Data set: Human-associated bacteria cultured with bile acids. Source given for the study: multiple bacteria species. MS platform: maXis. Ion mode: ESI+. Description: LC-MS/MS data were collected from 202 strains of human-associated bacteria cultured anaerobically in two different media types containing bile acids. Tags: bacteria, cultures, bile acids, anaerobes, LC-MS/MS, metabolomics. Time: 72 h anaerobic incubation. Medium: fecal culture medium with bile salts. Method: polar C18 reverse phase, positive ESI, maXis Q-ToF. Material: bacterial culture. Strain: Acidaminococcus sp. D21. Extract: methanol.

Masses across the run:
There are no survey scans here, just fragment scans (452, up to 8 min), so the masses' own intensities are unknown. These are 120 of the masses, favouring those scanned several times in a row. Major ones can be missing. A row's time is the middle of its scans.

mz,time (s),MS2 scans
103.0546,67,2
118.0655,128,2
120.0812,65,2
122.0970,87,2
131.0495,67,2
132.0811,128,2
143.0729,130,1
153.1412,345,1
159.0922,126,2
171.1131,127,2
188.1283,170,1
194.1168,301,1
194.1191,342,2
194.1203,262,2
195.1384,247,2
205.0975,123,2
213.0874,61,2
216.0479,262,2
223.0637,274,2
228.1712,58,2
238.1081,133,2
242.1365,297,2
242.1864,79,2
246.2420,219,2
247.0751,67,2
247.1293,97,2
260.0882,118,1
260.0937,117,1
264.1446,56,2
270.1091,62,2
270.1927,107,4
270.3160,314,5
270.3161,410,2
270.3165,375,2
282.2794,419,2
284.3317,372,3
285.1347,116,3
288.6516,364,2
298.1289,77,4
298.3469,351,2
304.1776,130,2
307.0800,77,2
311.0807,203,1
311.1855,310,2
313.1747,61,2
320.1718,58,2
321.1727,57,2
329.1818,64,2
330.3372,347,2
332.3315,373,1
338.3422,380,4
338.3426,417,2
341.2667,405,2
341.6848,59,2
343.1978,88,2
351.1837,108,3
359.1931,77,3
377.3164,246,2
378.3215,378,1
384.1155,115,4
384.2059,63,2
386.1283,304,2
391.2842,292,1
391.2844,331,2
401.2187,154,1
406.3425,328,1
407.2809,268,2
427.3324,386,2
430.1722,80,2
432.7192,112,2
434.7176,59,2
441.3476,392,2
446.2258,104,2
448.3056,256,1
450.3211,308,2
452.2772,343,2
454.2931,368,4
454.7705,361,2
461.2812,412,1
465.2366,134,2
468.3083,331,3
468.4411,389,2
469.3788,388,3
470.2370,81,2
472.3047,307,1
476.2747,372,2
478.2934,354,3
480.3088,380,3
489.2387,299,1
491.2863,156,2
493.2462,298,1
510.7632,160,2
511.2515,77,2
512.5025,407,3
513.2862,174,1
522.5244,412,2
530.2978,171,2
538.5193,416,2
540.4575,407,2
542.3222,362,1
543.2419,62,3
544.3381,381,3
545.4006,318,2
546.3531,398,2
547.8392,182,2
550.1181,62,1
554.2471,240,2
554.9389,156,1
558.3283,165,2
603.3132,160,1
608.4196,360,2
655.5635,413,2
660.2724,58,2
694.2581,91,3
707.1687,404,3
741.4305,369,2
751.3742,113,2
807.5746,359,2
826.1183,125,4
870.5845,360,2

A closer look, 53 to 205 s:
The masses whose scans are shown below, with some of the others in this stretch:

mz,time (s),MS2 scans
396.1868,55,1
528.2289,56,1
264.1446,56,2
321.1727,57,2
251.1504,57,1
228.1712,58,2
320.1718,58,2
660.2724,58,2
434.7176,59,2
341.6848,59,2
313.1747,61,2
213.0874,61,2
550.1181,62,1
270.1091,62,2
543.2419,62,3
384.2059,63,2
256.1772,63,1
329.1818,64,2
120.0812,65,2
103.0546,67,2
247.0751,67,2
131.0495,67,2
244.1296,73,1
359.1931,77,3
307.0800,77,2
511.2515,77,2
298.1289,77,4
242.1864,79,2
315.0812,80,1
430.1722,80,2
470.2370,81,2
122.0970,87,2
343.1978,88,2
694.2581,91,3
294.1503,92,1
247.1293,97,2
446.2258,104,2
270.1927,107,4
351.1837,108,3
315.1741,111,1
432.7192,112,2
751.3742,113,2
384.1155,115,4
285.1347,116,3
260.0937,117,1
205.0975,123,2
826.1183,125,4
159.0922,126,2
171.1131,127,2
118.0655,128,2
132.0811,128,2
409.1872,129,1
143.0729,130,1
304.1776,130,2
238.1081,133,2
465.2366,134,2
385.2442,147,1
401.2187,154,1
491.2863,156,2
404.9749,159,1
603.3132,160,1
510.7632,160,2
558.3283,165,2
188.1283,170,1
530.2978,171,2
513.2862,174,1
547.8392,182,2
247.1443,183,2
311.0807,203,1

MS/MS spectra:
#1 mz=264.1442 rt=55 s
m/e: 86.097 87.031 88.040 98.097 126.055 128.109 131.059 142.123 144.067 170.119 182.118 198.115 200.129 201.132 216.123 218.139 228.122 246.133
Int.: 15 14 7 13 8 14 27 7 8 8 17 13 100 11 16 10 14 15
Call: Ion C11H22NO6+, likely [M+H]+ of C11H21NO6; structure open. Confidence 0.96.
Structure candidates for C11H21NO6 [M+H]+, most likely first:
CC(C)CC(NCC(=O)C(O)C(O)CO)C(=O)O 0.19
CC(C)CC(NCC1(O)OCC(O)C1O)C(=O)O (in silico) 0.16
none of these 0.65

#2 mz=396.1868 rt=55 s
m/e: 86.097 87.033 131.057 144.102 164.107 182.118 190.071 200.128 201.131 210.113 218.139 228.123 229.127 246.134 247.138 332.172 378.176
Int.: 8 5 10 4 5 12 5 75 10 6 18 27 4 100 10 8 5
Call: Tentative composition C16H30NO10+. Confidence 0.81.

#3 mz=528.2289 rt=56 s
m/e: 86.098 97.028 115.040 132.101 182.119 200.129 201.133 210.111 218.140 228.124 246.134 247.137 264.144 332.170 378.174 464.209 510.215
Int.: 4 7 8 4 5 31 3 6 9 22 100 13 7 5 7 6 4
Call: The ion is C21H38NO14+. Confidence 0.97.

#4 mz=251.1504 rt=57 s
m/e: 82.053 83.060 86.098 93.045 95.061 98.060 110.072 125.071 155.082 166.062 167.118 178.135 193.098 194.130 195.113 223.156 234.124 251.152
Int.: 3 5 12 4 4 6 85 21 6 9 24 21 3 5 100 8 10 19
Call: The ion is C12H19N4O2+. Confidence 0.97.

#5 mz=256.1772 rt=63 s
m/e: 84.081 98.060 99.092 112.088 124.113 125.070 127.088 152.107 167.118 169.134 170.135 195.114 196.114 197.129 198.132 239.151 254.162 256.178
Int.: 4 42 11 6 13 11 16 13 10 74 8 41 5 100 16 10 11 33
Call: Ion C11H22N5O2+, likely [M+H]+ of C11H21N5O2; structure open. Confidence 0.98. Class: Carboxylic acids and derivatives.
Structure candidates for C11H21N5O2 [M+H]+, most likely first:
CC(C)C1NC(=O)C(CCCNC(=N)N)NC1=O (in silico) 0.17
none of these 0.83

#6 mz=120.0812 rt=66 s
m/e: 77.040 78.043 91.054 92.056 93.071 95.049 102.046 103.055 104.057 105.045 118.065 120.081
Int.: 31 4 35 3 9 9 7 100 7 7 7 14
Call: The ion is C8H10N+. Confidence 1.00.

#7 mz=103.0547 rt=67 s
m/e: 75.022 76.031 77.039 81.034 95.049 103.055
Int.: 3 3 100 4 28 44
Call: The ion is C8H7+. Confidence 0.99.

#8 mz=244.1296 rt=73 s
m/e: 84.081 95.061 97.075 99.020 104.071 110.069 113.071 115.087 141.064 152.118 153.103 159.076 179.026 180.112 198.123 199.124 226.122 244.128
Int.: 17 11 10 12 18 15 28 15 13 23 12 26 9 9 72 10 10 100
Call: The ion is C10H18N3O4+. Confidence 0.96. Class: Carboxylic acids and derivatives.

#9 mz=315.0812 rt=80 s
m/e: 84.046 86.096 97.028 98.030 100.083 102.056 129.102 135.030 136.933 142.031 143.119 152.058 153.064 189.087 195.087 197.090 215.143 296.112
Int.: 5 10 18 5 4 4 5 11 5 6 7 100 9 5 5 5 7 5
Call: Fragments with one fitting formula: 86.096 C5H12N+. Candidate ion formulas, none certain: C12H15N2O8+ 0.09.

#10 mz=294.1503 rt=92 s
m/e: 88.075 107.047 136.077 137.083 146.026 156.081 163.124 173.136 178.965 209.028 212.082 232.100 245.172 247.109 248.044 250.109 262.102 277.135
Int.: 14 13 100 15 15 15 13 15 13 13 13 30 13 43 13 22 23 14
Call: Fragments with one fitting formula: 163.124 C10H15N2+, 156.081 C11H10N+, 136.077 C8H10NO+, 88.075 C4H10NO+. Often a marker: 136.077 (tyrosine immonium); isomers are possible.

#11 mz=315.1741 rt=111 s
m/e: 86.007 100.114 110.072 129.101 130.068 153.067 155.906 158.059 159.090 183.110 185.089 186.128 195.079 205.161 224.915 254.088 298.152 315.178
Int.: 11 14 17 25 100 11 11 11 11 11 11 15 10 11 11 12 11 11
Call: No confident match or formula.

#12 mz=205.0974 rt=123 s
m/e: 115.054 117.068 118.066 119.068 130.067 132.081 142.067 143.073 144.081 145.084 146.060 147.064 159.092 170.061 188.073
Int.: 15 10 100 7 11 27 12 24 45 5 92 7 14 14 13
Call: Putatively Tryptophan (C11H12N2O2, [M+H]+): NC(Cc1c[nH]c2ccccc12)C(=O)O

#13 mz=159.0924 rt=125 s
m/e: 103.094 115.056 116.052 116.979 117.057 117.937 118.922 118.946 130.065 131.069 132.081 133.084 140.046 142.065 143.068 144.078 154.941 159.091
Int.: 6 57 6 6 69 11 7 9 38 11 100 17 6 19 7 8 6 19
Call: Neutral losses: NH3 to 142.065, HCN to 132.081. Ion C10H11N2+, likely [M+H]+ of C10H10N2; structure open. Confidence 0.87. Class: Indoles and derivatives. This scan alone may not settle the call.
Structure candidates for C10H10N2 [M+H]+, most likely first:
1,2,3,4-tetrahydropyrrolo[2,3-b]indole, c1ccc2c3c([nH]c2c1)NCC3 0.35
3-(aziridin-2-yl)-1H-indole, c1ccc2c(C3CN3)c[nH]c2c1 0.13
2-(1H-indol-3-yl)ethanimine, N=CCc1c[nH]c2ccccc12 0.07
none of these 0.45

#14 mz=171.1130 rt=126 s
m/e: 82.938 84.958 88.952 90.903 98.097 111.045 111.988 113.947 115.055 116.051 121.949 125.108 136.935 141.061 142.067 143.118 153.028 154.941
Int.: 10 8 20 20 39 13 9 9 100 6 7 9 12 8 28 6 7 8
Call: Tentative composition C8H15N2O2+. Some main peaks are unassigned, so the spectrum may be mixed.

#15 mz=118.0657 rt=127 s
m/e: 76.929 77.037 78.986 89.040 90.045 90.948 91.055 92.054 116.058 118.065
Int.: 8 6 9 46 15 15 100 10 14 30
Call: Neutral losses: HCN to 91.055. The ion is C8H8N+. This scan alone may not settle the call. Confidence 0.97.

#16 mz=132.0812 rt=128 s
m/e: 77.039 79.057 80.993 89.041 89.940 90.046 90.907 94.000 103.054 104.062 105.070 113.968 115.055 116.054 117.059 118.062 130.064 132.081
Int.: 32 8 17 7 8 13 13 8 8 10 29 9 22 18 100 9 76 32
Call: Neutral losses: NH3 to 115.055, HCN to 105.070. The ion is C9H10N+. This scan alone may not settle the call.

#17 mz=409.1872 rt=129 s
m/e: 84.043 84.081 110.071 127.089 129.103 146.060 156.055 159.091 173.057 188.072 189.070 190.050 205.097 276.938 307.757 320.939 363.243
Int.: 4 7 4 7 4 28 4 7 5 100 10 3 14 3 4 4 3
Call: The ion is C22H25N4O4+. Confidence 0.99. Class: Indoles and derivatives.

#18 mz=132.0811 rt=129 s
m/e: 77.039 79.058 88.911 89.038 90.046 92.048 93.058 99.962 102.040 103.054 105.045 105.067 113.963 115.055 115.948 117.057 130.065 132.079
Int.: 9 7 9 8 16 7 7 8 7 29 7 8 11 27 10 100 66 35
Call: The ion is C9H10N+. Confidence 1.00.

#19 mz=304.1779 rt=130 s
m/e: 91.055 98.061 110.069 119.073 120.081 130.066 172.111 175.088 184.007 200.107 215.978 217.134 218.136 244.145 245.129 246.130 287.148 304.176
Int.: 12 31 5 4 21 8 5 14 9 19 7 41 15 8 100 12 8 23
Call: Likely N=C(N)NCCCC1NC(=O)C(Cc2ccccc2)NC1=O or a close isomer (C15H21N5O2, [M+H]+). Confidence 0.72.

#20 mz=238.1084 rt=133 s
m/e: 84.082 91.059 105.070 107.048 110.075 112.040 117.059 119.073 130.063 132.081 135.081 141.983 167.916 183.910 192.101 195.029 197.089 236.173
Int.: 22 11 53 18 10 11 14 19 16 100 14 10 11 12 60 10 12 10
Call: Ion C12H16NO4+, likely [M+H]+ of C12H15NO4; structure open. Confidence 0.87.

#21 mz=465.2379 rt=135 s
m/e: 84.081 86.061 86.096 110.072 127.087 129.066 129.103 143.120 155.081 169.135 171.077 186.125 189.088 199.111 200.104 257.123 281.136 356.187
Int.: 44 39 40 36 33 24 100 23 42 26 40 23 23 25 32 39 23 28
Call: Fragments with one fitting formula: 171.077 C7H11N2O3+, 129.103 C6H13N2O+, 86.096 C5H12N+, 86.061 C4H8NO+, 84.081 C5H10N+. Often a marker: 86.096 (leucine or isoleucine immonium), 84.081 (lysine or pipecolate immonium); isomers are possible.

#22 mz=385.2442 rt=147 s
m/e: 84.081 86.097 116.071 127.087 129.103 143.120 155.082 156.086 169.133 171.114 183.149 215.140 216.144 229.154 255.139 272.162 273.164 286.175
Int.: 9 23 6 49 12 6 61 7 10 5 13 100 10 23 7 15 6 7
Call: Ion C18H33N4O5+, likely [M+H]+ of C18H32N4O5; structure open. Confidence 0.98.
Structure candidates for C18H32N4O5 [M+H]+, most likely first:
CC(C)CC(N)C(=O)NCC(=O)N1CCCC1C(=O)NC(C(=O)O)C(C)C (in silico) 0.09
CCC(C)C(N)C(=O)NCC(=O)N1CCCC1C(=O)NC(C(=O)O)C(C)C (in silico) 0.06
none of these 0.85

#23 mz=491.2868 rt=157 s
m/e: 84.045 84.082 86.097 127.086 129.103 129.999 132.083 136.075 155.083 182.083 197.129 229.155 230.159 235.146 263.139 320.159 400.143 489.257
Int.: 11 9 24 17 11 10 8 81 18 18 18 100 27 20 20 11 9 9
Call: Tentative composition C25H39N4O6+. Confidence 0.66.
Structure candidates for C25H38N4O6 [M+H]+, most likely first:
tyrosyl-l-valyl-l-prolyl-l-leucine, CC(C)CC(NC(=O)C1CCCN1C(=O)C(NC(=O)C(N)Cc1ccc(O)cc1)C(C)C)C(=O)O 0.34
CCC(C)C(NC(=O)C1CCCN1C(=O)C(NC(=O)C(N)Cc1ccc(O)cc1)C(C)C)C(=O)O (in silico) 0.03
none of these 0.63

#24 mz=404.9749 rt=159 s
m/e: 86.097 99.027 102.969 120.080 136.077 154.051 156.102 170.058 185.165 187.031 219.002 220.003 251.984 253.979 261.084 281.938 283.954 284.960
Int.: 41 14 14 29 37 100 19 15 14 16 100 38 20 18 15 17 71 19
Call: Fragments with one fitting formula: 154.051 C7H8NO3+, 120.080 C8H10N+, 86.097 C5H12N+. Often a marker: 120.080 (phenylalanine immonium), 86.097 (leucine or isoleucine immonium); isomers are possible.

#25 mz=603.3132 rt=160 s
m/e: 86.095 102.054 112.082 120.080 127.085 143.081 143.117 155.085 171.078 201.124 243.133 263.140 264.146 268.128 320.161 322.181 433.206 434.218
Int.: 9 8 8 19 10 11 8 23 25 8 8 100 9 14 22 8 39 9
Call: Ion C29H43N6O8+, likely [M+H]+ of C29H42N6O8; structure open. Confidence 0.93.

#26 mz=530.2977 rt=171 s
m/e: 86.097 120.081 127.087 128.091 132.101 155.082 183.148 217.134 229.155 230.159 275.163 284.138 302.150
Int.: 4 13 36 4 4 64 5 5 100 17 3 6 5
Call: Ion C27H40N5O6+, likely [M+H]+ of C27H39N5O6; structure open. Confidence 0.96.
Structure candidates for C27H39N5O6 [M+H]+, most likely first:
CCC(C)C(NC(=O)C1CCCN1C(=O)C(Cc1ccccc1)NC(=O)C1CCCN1C(=O)CN)C(=O)O 0.49
CC(C)CC(NC(=O)C1CCCN1C(=O)C(Cc1ccccc1)NC(=O)C1CCCN1C(=O)CN)C(=O)O 0.21
none of these 0.30

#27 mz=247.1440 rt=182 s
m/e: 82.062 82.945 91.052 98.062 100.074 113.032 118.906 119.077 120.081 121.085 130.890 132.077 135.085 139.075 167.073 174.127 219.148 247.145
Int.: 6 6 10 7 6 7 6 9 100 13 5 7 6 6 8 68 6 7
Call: The ion is C14H19N2O2+. Confidence 0.93.

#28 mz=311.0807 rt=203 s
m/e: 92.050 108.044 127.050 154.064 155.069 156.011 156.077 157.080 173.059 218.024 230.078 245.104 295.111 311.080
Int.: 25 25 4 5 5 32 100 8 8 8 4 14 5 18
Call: Level 3: C12H14N4O4S | [M+H]+ | Sulfadimethoxine or isomer | n1c(NS(=O)(=O)c2ccc(N)cc2)cc(OC)nc1OC The spectrum does not separate it from Sulfadoxine (COc1ncnc(NS(=O)(=O)c2ccc(N)cc2)c1OC).

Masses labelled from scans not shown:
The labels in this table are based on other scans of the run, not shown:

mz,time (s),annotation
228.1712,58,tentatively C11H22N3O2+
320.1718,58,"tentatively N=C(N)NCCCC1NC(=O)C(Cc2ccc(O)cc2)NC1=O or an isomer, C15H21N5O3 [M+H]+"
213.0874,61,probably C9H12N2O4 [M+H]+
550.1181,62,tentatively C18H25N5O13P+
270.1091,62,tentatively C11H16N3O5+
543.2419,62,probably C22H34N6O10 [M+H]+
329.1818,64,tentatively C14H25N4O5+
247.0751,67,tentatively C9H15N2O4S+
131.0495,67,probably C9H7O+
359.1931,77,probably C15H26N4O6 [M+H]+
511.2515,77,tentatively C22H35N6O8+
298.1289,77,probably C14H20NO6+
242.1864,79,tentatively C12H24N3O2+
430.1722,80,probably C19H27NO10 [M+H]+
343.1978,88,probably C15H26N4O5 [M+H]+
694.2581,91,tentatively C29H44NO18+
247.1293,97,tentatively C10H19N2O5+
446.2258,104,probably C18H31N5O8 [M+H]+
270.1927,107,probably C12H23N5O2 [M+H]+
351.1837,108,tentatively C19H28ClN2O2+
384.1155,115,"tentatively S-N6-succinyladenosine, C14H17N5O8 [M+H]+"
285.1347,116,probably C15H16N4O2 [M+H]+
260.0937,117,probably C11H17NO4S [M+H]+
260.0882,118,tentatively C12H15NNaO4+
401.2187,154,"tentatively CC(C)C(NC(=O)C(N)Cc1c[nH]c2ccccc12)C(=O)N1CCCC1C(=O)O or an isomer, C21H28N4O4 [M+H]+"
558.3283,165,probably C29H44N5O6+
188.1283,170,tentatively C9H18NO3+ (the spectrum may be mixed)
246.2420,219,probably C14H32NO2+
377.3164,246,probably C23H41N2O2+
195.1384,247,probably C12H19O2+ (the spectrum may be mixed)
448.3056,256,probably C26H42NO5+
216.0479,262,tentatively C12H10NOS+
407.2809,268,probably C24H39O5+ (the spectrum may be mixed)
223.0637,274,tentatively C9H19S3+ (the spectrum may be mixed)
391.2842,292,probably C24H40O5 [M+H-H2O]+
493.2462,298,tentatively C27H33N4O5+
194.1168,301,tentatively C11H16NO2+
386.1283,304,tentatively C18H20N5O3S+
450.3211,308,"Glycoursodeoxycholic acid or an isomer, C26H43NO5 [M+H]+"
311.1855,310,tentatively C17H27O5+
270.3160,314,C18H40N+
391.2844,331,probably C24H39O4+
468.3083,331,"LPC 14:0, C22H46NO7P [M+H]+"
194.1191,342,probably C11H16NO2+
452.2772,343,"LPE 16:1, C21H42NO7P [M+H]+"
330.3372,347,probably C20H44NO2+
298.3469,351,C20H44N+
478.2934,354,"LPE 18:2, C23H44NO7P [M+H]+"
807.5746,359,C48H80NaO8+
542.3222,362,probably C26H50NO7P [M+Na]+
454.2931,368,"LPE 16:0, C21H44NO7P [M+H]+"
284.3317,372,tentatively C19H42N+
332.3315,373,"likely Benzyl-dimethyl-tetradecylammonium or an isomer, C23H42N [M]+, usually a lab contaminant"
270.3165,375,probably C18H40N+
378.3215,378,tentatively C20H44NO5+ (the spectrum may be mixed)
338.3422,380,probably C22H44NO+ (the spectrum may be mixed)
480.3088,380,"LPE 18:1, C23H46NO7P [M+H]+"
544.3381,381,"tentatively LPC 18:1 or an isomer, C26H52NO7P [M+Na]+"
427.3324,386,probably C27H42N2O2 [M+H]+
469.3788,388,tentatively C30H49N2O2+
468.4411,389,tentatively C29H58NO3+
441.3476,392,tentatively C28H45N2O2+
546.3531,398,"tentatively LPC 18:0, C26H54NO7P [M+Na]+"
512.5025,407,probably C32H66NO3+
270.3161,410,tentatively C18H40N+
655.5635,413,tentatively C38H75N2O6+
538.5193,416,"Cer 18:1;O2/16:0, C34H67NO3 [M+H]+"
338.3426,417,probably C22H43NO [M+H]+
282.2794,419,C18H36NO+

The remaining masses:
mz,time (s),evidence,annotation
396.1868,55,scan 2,tentatively C16H30NO10+
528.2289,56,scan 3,C21H38NO14+
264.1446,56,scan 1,probably C11H21NO6 [M+H]+
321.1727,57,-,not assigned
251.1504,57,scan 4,C12H19N4O2+
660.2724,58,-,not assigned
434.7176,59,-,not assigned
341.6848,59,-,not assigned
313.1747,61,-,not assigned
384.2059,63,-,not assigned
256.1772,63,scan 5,probably C11H21N5O2 [M+H]+
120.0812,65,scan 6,C8H10N+
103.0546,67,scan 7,C8H7+
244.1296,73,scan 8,C10H18N3O4+
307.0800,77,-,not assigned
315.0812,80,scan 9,not assigned
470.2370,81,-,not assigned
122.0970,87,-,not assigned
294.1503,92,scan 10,not assigned
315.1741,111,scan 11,not assigned
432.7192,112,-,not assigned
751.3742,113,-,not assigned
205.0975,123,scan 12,"putatively Tryptophan, C11H12N2O2 [M+H]+"
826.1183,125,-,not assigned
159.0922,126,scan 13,probably C10H10N2 [M+H]+
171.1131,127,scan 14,tentatively C8H15N2O2+ (the spectrum may be mixed)
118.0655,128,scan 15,probably C8H8N+
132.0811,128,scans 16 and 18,probably C9H10N+
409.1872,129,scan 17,C22H25N4O4+
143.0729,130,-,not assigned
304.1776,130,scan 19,"likely N=C(N)NCCCC1NC(=O)C(Cc2ccccc2)NC1=O or an isomer, C15H21N5O2 [M+H]+"
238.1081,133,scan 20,probably C12H15NO4 [M+H]+
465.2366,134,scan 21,not assigned
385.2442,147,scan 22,probably C18H32N4O5 [M+H]+
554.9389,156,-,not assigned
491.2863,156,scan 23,tentatively C25H39N4O6+
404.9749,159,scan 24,not assigned
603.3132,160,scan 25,probably C29H42N6O8 [M+H]+
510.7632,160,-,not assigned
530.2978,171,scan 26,probably C27H39N5O6 [M+H]+
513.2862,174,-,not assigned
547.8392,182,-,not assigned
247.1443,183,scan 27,C14H19N2O2+
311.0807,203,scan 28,"tentatively Sulfadimethoxine or an isomer, C12H14N4O4S [M+H]+, often an added standard"
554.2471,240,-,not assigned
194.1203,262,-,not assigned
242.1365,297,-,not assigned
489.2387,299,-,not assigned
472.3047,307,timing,probably [M+Na]+ of the molecule that gives 450.3211 (Glycoursodeoxycholic acid or an isomer)
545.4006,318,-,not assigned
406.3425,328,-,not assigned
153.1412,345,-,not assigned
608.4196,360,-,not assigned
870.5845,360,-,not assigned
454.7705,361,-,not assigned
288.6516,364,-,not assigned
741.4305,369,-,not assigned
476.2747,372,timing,probably [M+Na]+ of the molecule that gives 454.2931 (LPE 16:0)
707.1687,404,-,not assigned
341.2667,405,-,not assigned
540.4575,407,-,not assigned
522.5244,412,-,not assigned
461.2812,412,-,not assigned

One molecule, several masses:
- At 308 s, 2 masses probably come from one molecule, Glycoursodeoxycholic acid or an isomer (C26H43NO5): 450.3211 [M+H]+ and 472.3047 [M+Na]+.
- At 368 s, 2 masses probably come from one molecule, LPE 16:0 (C21H44NO7P): 454.2931 [M+H]+ and 476.2747 [M+Na]+.